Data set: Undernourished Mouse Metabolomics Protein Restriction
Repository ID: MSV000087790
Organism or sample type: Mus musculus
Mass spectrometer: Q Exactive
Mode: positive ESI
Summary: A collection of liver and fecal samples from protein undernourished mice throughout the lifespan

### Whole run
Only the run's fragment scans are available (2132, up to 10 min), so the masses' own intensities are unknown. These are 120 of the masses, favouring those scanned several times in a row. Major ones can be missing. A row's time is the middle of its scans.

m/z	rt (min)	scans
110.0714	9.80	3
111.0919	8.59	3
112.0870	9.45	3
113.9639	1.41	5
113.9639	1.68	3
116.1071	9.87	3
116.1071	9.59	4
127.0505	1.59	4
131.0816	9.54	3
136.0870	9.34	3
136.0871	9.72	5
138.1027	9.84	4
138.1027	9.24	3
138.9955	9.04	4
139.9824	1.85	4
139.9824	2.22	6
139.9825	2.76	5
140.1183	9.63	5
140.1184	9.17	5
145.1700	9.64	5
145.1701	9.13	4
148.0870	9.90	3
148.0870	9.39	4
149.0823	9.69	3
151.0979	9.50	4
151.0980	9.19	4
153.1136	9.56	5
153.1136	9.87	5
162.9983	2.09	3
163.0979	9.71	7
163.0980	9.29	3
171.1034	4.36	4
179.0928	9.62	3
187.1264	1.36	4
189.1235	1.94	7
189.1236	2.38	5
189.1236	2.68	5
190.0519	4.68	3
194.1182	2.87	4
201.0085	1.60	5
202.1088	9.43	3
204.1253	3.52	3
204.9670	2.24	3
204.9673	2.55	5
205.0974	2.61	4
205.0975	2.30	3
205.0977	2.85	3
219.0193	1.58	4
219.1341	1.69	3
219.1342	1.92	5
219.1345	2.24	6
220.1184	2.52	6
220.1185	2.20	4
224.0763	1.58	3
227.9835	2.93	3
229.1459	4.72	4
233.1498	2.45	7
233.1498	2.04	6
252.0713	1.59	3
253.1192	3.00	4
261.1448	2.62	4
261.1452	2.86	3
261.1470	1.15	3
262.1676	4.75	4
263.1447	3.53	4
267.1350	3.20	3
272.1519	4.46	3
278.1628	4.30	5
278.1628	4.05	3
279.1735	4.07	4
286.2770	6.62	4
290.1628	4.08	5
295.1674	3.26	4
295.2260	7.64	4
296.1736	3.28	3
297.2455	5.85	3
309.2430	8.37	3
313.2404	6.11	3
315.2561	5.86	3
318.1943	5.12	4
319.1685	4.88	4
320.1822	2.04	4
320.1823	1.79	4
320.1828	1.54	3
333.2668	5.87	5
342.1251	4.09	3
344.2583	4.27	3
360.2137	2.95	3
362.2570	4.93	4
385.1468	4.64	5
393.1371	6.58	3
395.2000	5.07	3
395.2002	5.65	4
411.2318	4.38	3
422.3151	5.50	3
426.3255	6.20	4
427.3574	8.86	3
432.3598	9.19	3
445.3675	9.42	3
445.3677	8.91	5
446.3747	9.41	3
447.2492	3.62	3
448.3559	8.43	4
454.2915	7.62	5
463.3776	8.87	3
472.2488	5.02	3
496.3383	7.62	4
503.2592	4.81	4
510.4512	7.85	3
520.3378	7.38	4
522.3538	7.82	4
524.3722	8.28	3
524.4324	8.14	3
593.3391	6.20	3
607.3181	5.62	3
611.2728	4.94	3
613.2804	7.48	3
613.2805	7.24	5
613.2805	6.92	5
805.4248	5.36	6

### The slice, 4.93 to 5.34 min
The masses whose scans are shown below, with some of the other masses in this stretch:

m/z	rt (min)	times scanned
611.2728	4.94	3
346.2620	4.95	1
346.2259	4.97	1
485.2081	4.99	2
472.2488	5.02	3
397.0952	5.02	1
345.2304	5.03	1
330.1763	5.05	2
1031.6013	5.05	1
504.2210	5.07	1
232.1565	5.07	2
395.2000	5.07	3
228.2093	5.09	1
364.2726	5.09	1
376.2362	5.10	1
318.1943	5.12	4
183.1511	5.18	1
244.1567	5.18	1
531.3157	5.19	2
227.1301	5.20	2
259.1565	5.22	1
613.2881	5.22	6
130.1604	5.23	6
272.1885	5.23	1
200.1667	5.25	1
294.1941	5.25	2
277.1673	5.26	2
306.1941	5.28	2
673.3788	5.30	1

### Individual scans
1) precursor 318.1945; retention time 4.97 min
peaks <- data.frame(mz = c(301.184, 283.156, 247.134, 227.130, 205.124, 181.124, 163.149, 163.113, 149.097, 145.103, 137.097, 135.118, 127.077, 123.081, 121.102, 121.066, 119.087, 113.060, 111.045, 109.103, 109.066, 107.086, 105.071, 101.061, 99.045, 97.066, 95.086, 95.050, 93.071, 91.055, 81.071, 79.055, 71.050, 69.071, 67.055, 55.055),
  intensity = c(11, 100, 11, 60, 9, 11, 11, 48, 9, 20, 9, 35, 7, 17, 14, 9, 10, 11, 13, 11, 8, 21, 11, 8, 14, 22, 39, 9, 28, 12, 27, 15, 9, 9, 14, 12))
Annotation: Ion C15H28NO6+, likely [M+NH4]+ of C15H24O6; structure open. This scan alone may not settle the call. Estimated probability 0.74.
Assigned peaks: 55.055 C4H7+; 67.055 C5H7+; 69.071 C5H9+; 71.050 C4H7O+; 79.055 C6H7+; 81.071 C6H9+; 91.055 C7H7+; 93.071 C7H9+; 95.050 C6H7O+; 95.086 C7H11+; 97.066 C6H9O+; 99.045 C5H7O2+; 101.061 C5H9O2+; 105.071 C8H9+; 107.086 C8H11+; 109.066 C7H9O+; 109.103 C8H13+; 111.045 C6H7O2+; 113.060 C6H9O2+; 119.087 C9H11+; 121.066 C8H9O+; 121.102 C9H13+; 123.081 C8H11O+; 127.077 C7H11O2+; 135.118 C10H15+; 137.097 C9H13O+; 145.103 C11H13+; 149.097 C10H13O+; 163.113 C11H15O+; 163.149 C12H19+; 181.124 C11H17O2+; 205.124 C13H17O2+; 227.130 C12H19O4+ loss of C3H9NO2; 247.134 C15H19O3+; 283.156 C15H23O5+ loss of H2O + NH3

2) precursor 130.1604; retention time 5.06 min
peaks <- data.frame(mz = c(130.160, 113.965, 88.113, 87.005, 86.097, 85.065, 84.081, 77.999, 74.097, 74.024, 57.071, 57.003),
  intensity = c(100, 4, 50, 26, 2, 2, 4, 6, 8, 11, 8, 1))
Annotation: Tentative composition C8H20N+. This scan alone may not settle the call. Estimated probability 0.78.
Assigned peaks: 57.071 C4H9+ loss of C4H11N; 74.097 C4H12N+ loss of C4H8; 88.113 C5H14N+ loss of C3H6; 130.160 precursor

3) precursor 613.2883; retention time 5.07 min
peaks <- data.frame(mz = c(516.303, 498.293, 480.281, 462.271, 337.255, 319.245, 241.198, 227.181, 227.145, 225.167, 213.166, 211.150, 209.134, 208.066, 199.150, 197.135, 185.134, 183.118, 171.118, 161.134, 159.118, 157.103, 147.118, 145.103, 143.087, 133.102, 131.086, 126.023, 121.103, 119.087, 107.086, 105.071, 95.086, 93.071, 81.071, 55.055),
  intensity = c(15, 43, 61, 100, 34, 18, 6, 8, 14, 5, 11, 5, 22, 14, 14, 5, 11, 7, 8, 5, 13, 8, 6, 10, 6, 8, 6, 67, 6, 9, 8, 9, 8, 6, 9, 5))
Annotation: Tentatively 3-Sulfocholyltaurine, CC(CCC(=O)NCCS(=O)(=O)O)C1CCC2C3C(O)CC4CC(OS(=O)(=O)O)CCC4(C)C3CC(O)C12C or a related isomer (C26H45NO10S2, [M+NH4]+). Estimated probability 0.52. Likely class: Steroids and steroid derivatives.
Assigned peaks: 55.055 C4H7+; 81.071 C6H9+; 93.071 C7H9+; 95.086 C7H11+; 105.071 C8H9+; 107.086 C8H11+; 119.087 C9H11+; 121.103 C9H13+; 126.023 C2H8NO3S+; 131.086 C10H11+; 133.102 C10H13+; 143.087 C11H11+; 145.103 C11H13+; 147.118 C11H15+; 157.103 C12H13+; 159.118 C12H15+; 161.134 C12H17+; 208.066 C7H14NO4S+; 498.293 C23H48NO6S2+; 516.303 C26H46NO7S+ loss of H3NO3S
Possible structures for C26H45NO10S2 [M+NH4]+ (probability): 3-Sulfocholyltaurine, CC(CCC(=O)NCCS(=O)(=O)O)C1CCC2C3C(O)CC4CC(OS(=O)(=O)O)CCC4(C)C3CC(O)C12C 0.26; CC(CCC(=O)NCCS(=O)(=O)O)C1CCC2C3C(OS(=O)(=O)O)CC4CC(O)CCC4(C)C3CC(O)C12C 0.16; none of these 0.58

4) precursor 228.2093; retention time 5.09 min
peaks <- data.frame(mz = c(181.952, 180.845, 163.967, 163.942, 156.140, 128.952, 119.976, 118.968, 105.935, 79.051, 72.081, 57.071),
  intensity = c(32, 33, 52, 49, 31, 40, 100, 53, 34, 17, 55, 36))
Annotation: Ion formula C12H26N3O+; adduct and structure open. This scan alone may not settle the call.

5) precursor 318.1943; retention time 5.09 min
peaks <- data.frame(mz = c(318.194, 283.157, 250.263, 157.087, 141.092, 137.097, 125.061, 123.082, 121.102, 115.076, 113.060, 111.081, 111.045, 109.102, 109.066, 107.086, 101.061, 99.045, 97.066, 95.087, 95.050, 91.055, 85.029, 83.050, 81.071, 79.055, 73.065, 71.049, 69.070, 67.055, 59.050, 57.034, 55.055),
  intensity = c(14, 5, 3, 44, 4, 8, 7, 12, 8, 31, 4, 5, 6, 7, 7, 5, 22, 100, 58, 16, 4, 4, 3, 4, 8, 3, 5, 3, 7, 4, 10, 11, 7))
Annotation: Ion C15H28NO6+, likely [M+NH4]+ of C15H24O6; structure open. This scan alone may not settle the call. Estimated probability 0.71.
Assigned peaks: 55.055 C4H7+; 57.034 C3H5O+; 59.050 C3H7O+; 69.070 C5H9+; 73.065 C4H9O+; 81.071 C6H9+; 91.055 C7H7+; 95.087 C7H11+; 97.066 C6H9O+; 99.045 C5H7O2+; 101.061 C5H9O2+; 107.086 C8H11+; 109.066 C7H9O+; 109.102 C8H13+; 111.045 C6H7O2+; 111.081 C7H11O+; 115.076 C6H11O2+; 121.102 C9H13+; 123.082 C8H11O+; 125.061 C7H9O2+; 137.097 C9H13O+; 141.092 C8H13O2+; 157.087 C8H13O3+; 283.157 C15H23O5+ loss of H2O + NH3; 318.194 precursor

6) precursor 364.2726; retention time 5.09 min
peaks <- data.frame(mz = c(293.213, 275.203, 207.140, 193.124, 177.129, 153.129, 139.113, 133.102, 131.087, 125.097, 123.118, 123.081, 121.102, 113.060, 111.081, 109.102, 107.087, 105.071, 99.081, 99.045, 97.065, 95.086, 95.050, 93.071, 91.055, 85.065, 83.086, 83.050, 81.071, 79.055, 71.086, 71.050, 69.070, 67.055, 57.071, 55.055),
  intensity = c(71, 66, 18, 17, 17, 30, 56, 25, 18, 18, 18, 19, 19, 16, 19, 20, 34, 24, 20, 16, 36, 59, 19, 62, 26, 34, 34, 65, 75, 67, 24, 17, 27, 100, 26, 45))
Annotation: Tentative composition C18H38NO6+. Another ion of the same compound would help confirm this. Estimated probability 0.83.
Assigned peaks: 55.055 C4H7+; 57.071 C4H9+; 67.055 C5H7+; 69.070 C5H9+; 71.050 C4H7O+; 71.086 C5H11+; 79.055 C6H7+; 81.071 C6H9+; 83.050 C5H7O+; 83.086 C6H11+; 85.065 C5H9O+; 91.055 C7H7+; 93.071 C7H9+; 95.050 C6H7O+; 95.086 C7H11+; 97.065 C6H9O+; 99.045 C5H7O2+; 99.081 C6H11O+; 105.071 C8H9+; 107.087 C8H11+; 109.102 C8H13+; 111.081 C7H11O+; 113.060 C6H9O2+; 121.102 C9H13+; 123.081 C8H11O+; 123.118 C9H15+; 125.097 C8H13O+; 131.087 C10H11+; 133.102 C10H13+; 139.113 C9H15O+; 153.129 C10H17O+; 177.129 C12H17O+; 193.124 C12H17O2+; 275.203 C18H27O2+; 293.213 C18H29O3+

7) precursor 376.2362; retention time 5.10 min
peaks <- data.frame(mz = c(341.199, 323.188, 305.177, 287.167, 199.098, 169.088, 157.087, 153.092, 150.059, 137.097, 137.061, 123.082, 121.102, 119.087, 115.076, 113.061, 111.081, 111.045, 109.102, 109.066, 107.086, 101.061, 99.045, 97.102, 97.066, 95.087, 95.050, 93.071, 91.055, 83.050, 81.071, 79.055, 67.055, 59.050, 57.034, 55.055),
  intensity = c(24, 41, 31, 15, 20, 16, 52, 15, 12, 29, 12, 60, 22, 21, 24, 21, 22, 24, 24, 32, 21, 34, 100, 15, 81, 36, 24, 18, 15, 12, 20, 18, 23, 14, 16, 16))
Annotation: Ion C18H34NO7+, likely [M+NH4]+ of C18H30O7; structure open. This scan alone may not settle the call. Estimated probability 0.88.
Assigned peaks: 55.055 C4H7+; 57.034 C3H5O+; 59.050 C3H7O+; 67.055 C5H7+; 79.055 C6H7+; 81.071 C6H9+; 83.050 C5H7O+; 91.055 C7H7+; 93.071 C7H9+; 95.050 C6H7O+; 95.087 C7H11+; 97.066 C6H9O+; 97.102 C7H13+; 99.045 C5H7O2+; 101.061 C5H9O2+; 107.086 C8H11+; 109.066 C7H9O+; 109.102 C8H13+; 111.045 C6H7O2+; 111.081 C7H11O+; 113.061 C6H9O2+; 115.076 C6H11O2+; 119.087 C9H11+; 121.102 C9H13+; 123.082 C8H11O+; 137.061 C8H9O2+; 137.097 C9H13O+; 153.092 C9H13O2+; 157.087 C8H13O3+; 169.088 C9H13O3+; 199.098 C10H15O4+; 287.167 C18H23O3+; 305.177 C18H25O4+; 323.188 C18H27O5+ loss of 2 H2O + NH3; 341.199 C18H29O6+ loss of H2O + NH3

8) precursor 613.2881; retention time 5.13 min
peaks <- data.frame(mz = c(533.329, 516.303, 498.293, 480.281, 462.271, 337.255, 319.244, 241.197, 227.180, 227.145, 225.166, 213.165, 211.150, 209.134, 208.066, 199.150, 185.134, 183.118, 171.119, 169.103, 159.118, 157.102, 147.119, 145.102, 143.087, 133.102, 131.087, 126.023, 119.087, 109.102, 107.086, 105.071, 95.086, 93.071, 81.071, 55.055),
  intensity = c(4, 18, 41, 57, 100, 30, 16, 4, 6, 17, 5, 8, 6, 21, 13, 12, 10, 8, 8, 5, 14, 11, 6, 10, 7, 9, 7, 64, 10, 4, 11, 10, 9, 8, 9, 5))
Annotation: Tentatively 3-Sulfocholyltaurine, CC(CCC(=O)NCCS(=O)(=O)O)C1CCC2C3C(O)CC4CC(OS(=O)(=O)O)CCC4(C)C3CC(O)C12C or a related isomer (C26H45NO10S2, [M+NH4]+). Estimated probability 0.52. Likely class: Steroids and steroid derivatives.
Assigned peaks: 55.055 C4H7+; 81.071 C6H9+; 93.071 C7H9+; 95.086 C7H11+; 105.071 C8H9+; 107.086 C8H11+; 119.087 C9H11+; 126.023 C2H8NO3S+; 131.087 C10H11+; 133.102 C10H13+; 143.087 C11H11+; 145.102 C11H13+; 147.119 C11H15+; 157.102 C12H13+; 159.118 C12H15+; 208.066 C7H14NO4S+; 227.180 C17H23+; 498.293 C23H48NO6S2+; 516.303 C26H46NO7S+ loss of H3NO3S
Possible structures for C26H45NO10S2 [M+NH4]+ (probability): 3-Sulfocholyltaurine, CC(CCC(=O)NCCS(=O)(=O)O)C1CCC2C3C(O)CC4CC(OS(=O)(=O)O)CCC4(C)C3CC(O)C12C 0.26; CC(CCC(=O)NCCS(=O)(=O)O)C1CCC2C3C(OS(=O)(=O)O)CC4CC(O)CCC4(C)C3CC(O)C12C 0.16; none of these 0.58

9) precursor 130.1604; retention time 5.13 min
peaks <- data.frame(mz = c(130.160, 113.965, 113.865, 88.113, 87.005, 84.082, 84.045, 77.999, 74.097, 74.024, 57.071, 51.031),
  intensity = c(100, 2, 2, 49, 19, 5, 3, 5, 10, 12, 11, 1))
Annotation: Tentative composition C8H20N+. Estimated probability 0.89. Likely class: Organonitrogen compounds. This scan alone may not settle the call.
Assigned peaks: 57.071 C4H9+ loss of C4H11N; 74.097 C4H12N+ loss of C4H8; 88.113 C5H14N+ loss of C3H6; 130.160 precursor

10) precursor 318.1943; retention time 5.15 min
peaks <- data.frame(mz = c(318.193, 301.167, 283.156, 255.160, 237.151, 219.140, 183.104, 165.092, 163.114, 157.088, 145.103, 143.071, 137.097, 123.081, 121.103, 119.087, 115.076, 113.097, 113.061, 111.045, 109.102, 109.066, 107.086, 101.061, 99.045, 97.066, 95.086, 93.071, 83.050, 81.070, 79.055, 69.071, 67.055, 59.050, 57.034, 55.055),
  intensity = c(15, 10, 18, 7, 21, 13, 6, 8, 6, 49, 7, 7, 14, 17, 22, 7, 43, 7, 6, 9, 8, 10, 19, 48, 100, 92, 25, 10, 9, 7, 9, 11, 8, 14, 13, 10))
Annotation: Tentative composition C15H28NO6+. This scan alone may not settle the call. Estimated probability 0.69.
Assigned peaks: 55.055 C4H7+; 57.034 C3H5O+; 59.050 C3H7O+; 67.055 C5H7+; 69.071 C5H9+; 79.055 C6H7+; 81.070 C6H9+; 83.050 C5H7O+; 93.071 C7H9+; 95.086 C7H11+; 97.066 C6H9O+; 99.045 C5H7O2+; 101.061 C5H9O2+; 107.086 C8H11+; 109.066 C7H9O+; 109.102 C8H13+; 111.045 C6H7O2+; 113.061 C6H9O2+; 113.097 C7H13O+; 115.076 C6H11O2+; 119.087 C9H11+; 121.103 C9H13+; 123.081 C8H11O+; 137.097 C9H13O+; 143.071 C7H11O3+; 145.103 C11H13+; 157.088 C8H13O3+; 163.114 C11H15O+; 165.092 C10H13O2+; 219.140 C14H19O2+; 237.151 C14H21O3+; 255.160 C14H23O4+ loss of CH5NO2; 283.156 C15H23O5+ loss of H2O + NH3; 301.167 C15H25O6+ loss of NH3; 318.193 precursor

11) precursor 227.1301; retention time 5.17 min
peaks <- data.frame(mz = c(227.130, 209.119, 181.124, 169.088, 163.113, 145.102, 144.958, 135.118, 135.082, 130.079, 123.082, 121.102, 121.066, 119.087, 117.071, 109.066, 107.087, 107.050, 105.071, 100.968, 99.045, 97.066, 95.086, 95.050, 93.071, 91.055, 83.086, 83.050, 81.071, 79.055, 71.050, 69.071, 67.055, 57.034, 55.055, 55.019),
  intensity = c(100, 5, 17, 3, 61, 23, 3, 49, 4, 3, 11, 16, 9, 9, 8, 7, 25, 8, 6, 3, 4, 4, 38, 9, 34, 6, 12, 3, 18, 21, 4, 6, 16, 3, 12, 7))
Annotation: Ion C12H19O4+, likely [M+H]+ of C12H18O4; structure open. This scan alone may not settle the call. Estimated probability 0.75.
Assigned peaks: 55.019 C3H3O+; 55.055 C4H7+; 57.034 C3H5O+; 67.055 C5H7+; 69.071 C5H9+; 71.050 C4H7O+; 79.055 C6H7+; 81.071 C6H9+; 83.050 C5H7O+; 83.086 C6H11+; 91.055 C7H7+; 93.071 C7H9+; 95.050 C6H7O+; 95.086 C7H11+; 97.066 C6H9O+; 99.045 C5H7O2+; 105.071 C8H9+; 107.050 C7H7O+; 107.087 C8H11+; 109.066 C7H9O+; 117.071 C9H9+; 119.087 C9H11+; 121.066 C8H9O+; 121.102 C9H13+; 123.082 C8H11O+; 135.082 C9H11O+ loss of C3H8O3; 135.118 C10H15+ loss of C2H4O4; 145.102 C11H13+; 163.113 C11H15O+ loss of CH2O2 + H2O; 169.088 C9H13O3+ loss of C3H6O; 181.124 C11H17O2+ loss of CH2O2; 209.119 C12H17O3+ loss of H2O; 227.130 precursor

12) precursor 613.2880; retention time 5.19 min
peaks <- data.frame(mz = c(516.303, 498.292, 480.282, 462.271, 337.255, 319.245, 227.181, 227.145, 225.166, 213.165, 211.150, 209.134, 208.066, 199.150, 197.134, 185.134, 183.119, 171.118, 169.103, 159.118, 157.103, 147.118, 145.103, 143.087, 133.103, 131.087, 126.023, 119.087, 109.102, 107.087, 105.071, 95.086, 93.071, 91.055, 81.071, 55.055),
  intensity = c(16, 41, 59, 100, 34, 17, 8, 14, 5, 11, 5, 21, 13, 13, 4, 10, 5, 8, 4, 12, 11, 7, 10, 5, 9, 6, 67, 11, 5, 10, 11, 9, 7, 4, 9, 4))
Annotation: Tentatively 3-Sulfocholyltaurine, CC(CCC(=O)NCCS(=O)(=O)O)C1CCC2C3C(O)CC4CC(OS(=O)(=O)O)CCC4(C)C3CC(O)C12C or a related isomer (C26H45NO10S2, [M+NH4]+). Estimated probability 0.52. Likely class: Steroids and steroid derivatives.
Assigned peaks: 55.055 C4H7+; 81.071 C6H9+; 91.055 C7H7+; 93.071 C7H9+; 95.086 C7H11+; 105.071 C8H9+; 107.087 C8H11+; 109.102 C8H13+; 119.087 C9H11+; 126.023 C2H8NO3S+; 131.087 C10H11+; 133.103 C10H13+; 143.087 C11H11+; 145.103 C11H13+; 147.118 C11H15+; 157.103 C12H13+; 159.118 C12H15+; 169.103 C13H13+; 171.118 C13H15+; 185.134 C14H17+; 208.066 C7H14NO4S+; 498.292 C23H48NO6S2+; 516.303 C26H46NO7S+ loss of H3NO3S
Possible structures for C26H45NO10S2 [M+NH4]+ (probability): 3-Sulfocholyltaurine, CC(CCC(=O)NCCS(=O)(=O)O)C1CCC2C3C(O)CC4CC(OS(=O)(=O)O)CCC4(C)C3CC(O)C12C 0.26; CC(CCC(=O)NCCS(=O)(=O)O)C1CCC2C3C(OS(=O)(=O)O)CC4CC(O)CCC4(C)C3CC(O)C12C 0.16; none of these 0.58

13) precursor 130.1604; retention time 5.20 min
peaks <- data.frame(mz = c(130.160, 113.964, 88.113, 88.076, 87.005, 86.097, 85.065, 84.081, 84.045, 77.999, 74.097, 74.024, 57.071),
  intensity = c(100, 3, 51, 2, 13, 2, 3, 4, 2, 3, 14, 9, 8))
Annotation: Ion formula C8H20N+; adduct and structure open. Estimated probability 1.00. Likely class: Organonitrogen compounds.
Assigned peaks: 57.071 C4H9+ loss of C4H11N; 74.097 C4H12N+ loss of C4H8; 88.113 C5H14N+ loss of C3H6; 130.160 precursor

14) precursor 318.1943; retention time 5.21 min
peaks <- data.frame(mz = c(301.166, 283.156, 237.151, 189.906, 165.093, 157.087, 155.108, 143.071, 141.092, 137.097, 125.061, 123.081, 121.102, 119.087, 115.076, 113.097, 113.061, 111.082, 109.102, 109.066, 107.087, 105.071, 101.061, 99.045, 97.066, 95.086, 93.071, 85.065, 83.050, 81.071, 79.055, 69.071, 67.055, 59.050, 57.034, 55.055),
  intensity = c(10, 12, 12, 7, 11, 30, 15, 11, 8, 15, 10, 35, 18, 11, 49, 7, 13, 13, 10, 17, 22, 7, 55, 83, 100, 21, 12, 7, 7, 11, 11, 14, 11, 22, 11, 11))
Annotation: Ion C15H28NO6+, likely [M+NH4]+ of C15H24O6; structure open. This scan alone may not settle the call. Estimated probability 0.74.
Assigned peaks: 55.055 C4H7+; 57.034 C3H5O+; 59.050 C3H7O+; 67.055 C5H7+; 69.071 C5H9+; 79.055 C6H7+; 81.071 C6H9+; 83.050 C5H7O+; 85.065 C5H9O+; 93.071 C7H9+; 95.086 C7H11+; 97.066 C6H9O+; 99.045 C5H7O2+; 101.061 C5H9O2+; 105.071 C8H9+; 107.087 C8H11+; 109.066 C7H9O+; 109.102 C8H13+; 111.082 C7H11O+; 113.061 C6H9O2+; 113.097 C7H13O+; 115.076 C6H11O2+; 119.087 C9H11+; 121.102 C9H13+; 123.081 C8H11O+; 125.061 C7H9O2+; 137.097 C9H13O+; 141.092 C8H13O2+; 143.071 C7H11O3+; 155.108 C9H15O2+; 157.087 C8H13O3+; 165.093 C10H13O2+; 237.151 C14H21O3+; 283.156 C15H23O5+ loss of H2O + NH3; 301.166 C15H25O6+ loss of NH3

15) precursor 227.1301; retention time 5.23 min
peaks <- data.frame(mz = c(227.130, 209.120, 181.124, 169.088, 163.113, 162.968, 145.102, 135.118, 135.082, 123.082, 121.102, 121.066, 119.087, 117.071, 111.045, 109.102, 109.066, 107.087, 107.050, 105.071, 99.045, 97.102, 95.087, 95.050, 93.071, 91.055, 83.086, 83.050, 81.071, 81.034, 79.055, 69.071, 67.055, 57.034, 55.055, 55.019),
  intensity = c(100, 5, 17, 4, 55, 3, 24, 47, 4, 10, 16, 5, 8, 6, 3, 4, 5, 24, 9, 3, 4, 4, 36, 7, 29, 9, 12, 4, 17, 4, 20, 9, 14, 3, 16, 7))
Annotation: Ion C12H19O4+, likely [M+H]+ of C12H18O4; structure open. This scan alone may not settle the call. Estimated probability 0.78.
Assigned peaks: 55.019 C3H3O+; 55.055 C4H7+; 57.034 C3H5O+; 67.055 C5H7+; 69.071 C5H9+; 79.055 C6H7+; 81.034 C5H5O+; 81.071 C6H9+; 83.050 C5H7O+; 83.086 C6H11+; 91.055 C7H7+; 93.071 C7H9+; 95.050 C6H7O+; 95.087 C7H11+; 97.102 C7H13+; 99.045 C5H7O2+; 105.071 C8H9+; 107.050 C7H7O+; 107.087 C8H11+; 109.066 C7H9O+; 109.102 C8H13+; 111.045 C6H7O2+; 117.071 C9H9+; 119.087 C9H11+; 121.066 C8H9O+; 121.102 C9H13+; 123.082 C8H11O+; 135.082 C9H11O+ loss of C3H8O3; 135.118 C10H15+ loss of C2H4O4; 145.102 C11H13+; 163.113 C11H15O+ loss of CH2O2 + H2O; 169.088 C9H13O3+ loss of C3H6O; 181.124 C11H17O2+ loss of CH2O2; 209.120 C12H17O3+ loss of H2O; 227.130 precursor

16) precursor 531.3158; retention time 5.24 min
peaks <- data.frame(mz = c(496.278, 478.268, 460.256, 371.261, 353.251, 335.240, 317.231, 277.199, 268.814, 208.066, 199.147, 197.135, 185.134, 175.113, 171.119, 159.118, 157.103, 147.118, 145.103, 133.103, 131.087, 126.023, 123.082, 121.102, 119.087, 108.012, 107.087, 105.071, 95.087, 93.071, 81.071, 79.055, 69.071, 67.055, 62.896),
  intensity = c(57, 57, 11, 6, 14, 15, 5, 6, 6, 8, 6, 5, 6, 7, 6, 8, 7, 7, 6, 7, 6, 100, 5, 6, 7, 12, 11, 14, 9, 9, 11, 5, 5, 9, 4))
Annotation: Ion C26H47N2O7S+, likely [M+NH4]+ of C26H43NO7S; structure open. Estimated probability 0.87. Likely class: Steroids and steroid derivatives. This scan alone may not settle the call.
Assigned peaks: 67.055 C5H7+; 69.071 C5H9+; 79.055 C6H7+; 81.071 C6H9+; 93.071 C7H9+; 95.087 C7H11+; 105.071 C8H9+; 107.087 C8H11+; 108.012 C2H6NO2S+; 119.087 C9H11+; 121.102 C9H13+; 123.082 C8H11O+; 126.023 C2H8NO3S+; 131.087 C10H11+; 133.103 C10H13+; 145.103 C8H17S+; 147.118 C11H15+; 157.103 C12H13+; 159.118 C12H15+; 175.113 C12H15O+; 185.134 C14H17+; 199.147 C15H19+; 208.066 C7H14NO4S+; 460.256 C26H38NO4S+; 478.268 C26H40NO5S+ loss of 2 H2O + NH3; 496.278 C26H42NO6S+ loss of H2O + NH3
Possible structures for C26H43NO7S [M+NH4]+ (probability): CC(CCC(=O)NCCS(=O)(=O)O)C1CCC2C3C(=O)C(O)C4CC(O)CCC4(C)C3CCC12C (in silico) 0.11; 7-oxo-taurodeoxycholate, CC(CCC(=O)NCCS(=O)(=O)O)C1CCC2C3C(=O)CC4CC(O)CCC4(C)C3CC(O)C12C 0.11; none of these 0.78

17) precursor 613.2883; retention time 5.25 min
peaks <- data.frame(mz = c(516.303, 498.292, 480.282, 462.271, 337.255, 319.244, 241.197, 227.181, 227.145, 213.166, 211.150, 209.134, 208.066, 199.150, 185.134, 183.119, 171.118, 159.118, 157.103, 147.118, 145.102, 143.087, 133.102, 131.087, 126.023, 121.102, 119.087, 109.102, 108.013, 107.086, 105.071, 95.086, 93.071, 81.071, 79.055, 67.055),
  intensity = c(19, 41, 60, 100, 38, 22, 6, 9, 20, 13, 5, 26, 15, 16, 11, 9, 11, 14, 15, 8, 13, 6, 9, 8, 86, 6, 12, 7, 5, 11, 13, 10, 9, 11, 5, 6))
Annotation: Tentatively 3-Sulfocholyltaurine, CC(CCC(=O)NCCS(=O)(=O)O)C1CCC2C3C(O)CC4CC(OS(=O)(=O)O)CCC4(C)C3CC(O)C12C or a related isomer (C26H45NO10S2, [M+NH4]+). Estimated probability 0.52. Likely class: Steroids and steroid derivatives.
Assigned peaks: 67.055 C5H7+; 79.055 C6H7+; 81.071 C6H9+; 93.071 C7H9+; 95.086 C7H11+; 105.071 C8H9+; 107.086 C8H11+; 108.013 C2H6NO2S+; 109.102 C8H13+; 119.087 C9H11+; 121.102 C9H13+; 126.023 C2H8NO3S+; 131.087 C10H11+; 133.102 C10H13+; 143.087 C11H11+; 145.102 C11H13+; 147.118 C11H15+; 157.103 C12H13+; 159.118 C12H15+; 171.118 C13H15+; 208.066 C7H14NO4S+; 498.292 C23H48NO6S2+; 516.303 C26H46NO7S+ loss of H3NO3S
Possible structures for C26H45NO10S2 [M+NH4]+ (probability): 3-Sulfocholyltaurine, CC(CCC(=O)NCCS(=O)(=O)O)C1CCC2C3C(O)CC4CC(OS(=O)(=O)O)CCC4(C)C3CC(O)C12C 0.26; CC(CCC(=O)NCCS(=O)(=O)O)C1CCC2C3C(OS(=O)(=O)O)CC4CC(O)CCC4(C)C3CC(O)C12C 0.16; none of these 0.58

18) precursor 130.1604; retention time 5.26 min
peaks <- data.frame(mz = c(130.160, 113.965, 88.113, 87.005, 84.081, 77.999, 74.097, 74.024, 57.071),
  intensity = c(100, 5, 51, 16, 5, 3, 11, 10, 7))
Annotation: Tentative composition C8H20N+. This scan alone may not settle the call. Estimated probability 0.70.
Assigned peaks: 57.071 C4H9+ loss of C4H11N; 74.097 C4H12N+ loss of C4H8; 88.113 C5H14N+ loss of C3H6; 130.160 precursor

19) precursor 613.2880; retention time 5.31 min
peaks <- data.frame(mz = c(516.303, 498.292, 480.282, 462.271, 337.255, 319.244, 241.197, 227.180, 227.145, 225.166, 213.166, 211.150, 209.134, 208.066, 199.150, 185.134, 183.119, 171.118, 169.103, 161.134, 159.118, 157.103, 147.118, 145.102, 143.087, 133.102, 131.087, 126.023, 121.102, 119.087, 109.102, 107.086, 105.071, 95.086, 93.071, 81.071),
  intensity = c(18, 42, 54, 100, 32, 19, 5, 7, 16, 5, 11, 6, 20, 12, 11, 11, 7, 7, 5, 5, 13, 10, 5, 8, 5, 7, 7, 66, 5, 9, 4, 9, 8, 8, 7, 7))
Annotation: Tentatively 3-Sulfocholyltaurine, CC(CCC(=O)NCCS(=O)(=O)O)C1CCC2C3C(O)CC4CC(OS(=O)(=O)O)CCC4(C)C3CC(O)C12C or a related isomer (C26H45NO10S2, [M+NH4]+). Estimated probability 0.52. Likely class: Steroids and steroid derivatives.
Assigned peaks: 81.071 C6H9+; 93.071 C7H9+; 95.086 C7H11+; 105.071 C8H9+; 107.086 C8H11+; 109.102 C8H13+; 119.087 C9H11+; 121.102 C9H13+; 126.023 C2H8NO3S+; 131.087 C10H11+; 133.102 C10H13+; 143.087 C11H11+; 145.102 C11H13+; 147.118 C11H15+; 157.103 C12H13+; 159.118 C12H15+; 161.134 C12H17+; 169.103 C13H13+; 171.118 C13H15+; 208.066 C7H14NO4S+; 227.180 C17H23+; 498.292 C23H48NO6S2+; 516.303 C26H46NO7S+ loss of H3NO3S
Possible structures for C26H45NO10S2 [M+NH4]+ (probability): 3-Sulfocholyltaurine, CC(CCC(=O)NCCS(=O)(=O)O)C1CCC2C3C(O)CC4CC(OS(=O)(=O)O)CCC4(C)C3CC(O)C12C 0.26; CC(CCC(=O)NCCS(=O)(=O)O)C1CCC2C3C(OS(=O)(=O)O)CC4CC(O)CCC4(C)C3CC(O)C12C 0.16; none of these 0.58

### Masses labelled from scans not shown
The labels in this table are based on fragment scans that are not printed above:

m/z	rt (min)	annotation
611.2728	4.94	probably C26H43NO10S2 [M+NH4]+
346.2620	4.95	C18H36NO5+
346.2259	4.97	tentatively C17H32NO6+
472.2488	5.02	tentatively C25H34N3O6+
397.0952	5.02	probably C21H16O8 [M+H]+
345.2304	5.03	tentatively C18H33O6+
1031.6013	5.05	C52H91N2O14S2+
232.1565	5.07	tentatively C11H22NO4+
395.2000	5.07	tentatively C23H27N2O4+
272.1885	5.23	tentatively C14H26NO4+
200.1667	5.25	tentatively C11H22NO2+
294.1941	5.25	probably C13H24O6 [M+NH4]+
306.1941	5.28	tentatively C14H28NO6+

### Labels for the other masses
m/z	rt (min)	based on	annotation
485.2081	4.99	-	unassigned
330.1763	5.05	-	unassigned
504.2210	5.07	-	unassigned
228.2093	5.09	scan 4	probably C12H26N3O+
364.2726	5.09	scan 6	tentatively C18H38NO6+
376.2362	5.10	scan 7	probably C18H30O7 [M+NH4]+
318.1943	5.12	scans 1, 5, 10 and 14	probably C15H24O6 [M+NH4]+
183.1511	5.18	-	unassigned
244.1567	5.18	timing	probably [M+NH4]+ of the molecule that gives 227.1301 (C12H18O4)
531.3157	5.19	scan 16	probably C26H43NO7S [M+NH4]+
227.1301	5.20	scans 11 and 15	probably C12H18O4 [M+H]+
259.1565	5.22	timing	probably [M+H-H2O]+ of the molecule that gives 294.1941 (C13H24O6)
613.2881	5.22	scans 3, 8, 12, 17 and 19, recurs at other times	tentatively 3-Sulfocholyltaurine or an isomer, C26H45NO10S2 [M+NH4]+ (perhaps background, or a peak's tail)
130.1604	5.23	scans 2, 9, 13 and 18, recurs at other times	tentatively C8H20N+ (perhaps background, or a peak's tail)
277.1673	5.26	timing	probably [M+H]+ of the molecule that gives 294.1941 (C13H24O6)
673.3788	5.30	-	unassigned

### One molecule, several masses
- At 5.20 min, 2 masses probably come from one molecule, C12H18O4: 227.1301 [M+H]+ and 244.1567 [M+NH4]+.
- At 5.25 min, 3 masses probably come from one molecule, C13H24O6: 294.1941 [M+NH4]+, 277.1673 [M+H]+ and 259.1565 [M+H-H2O]+.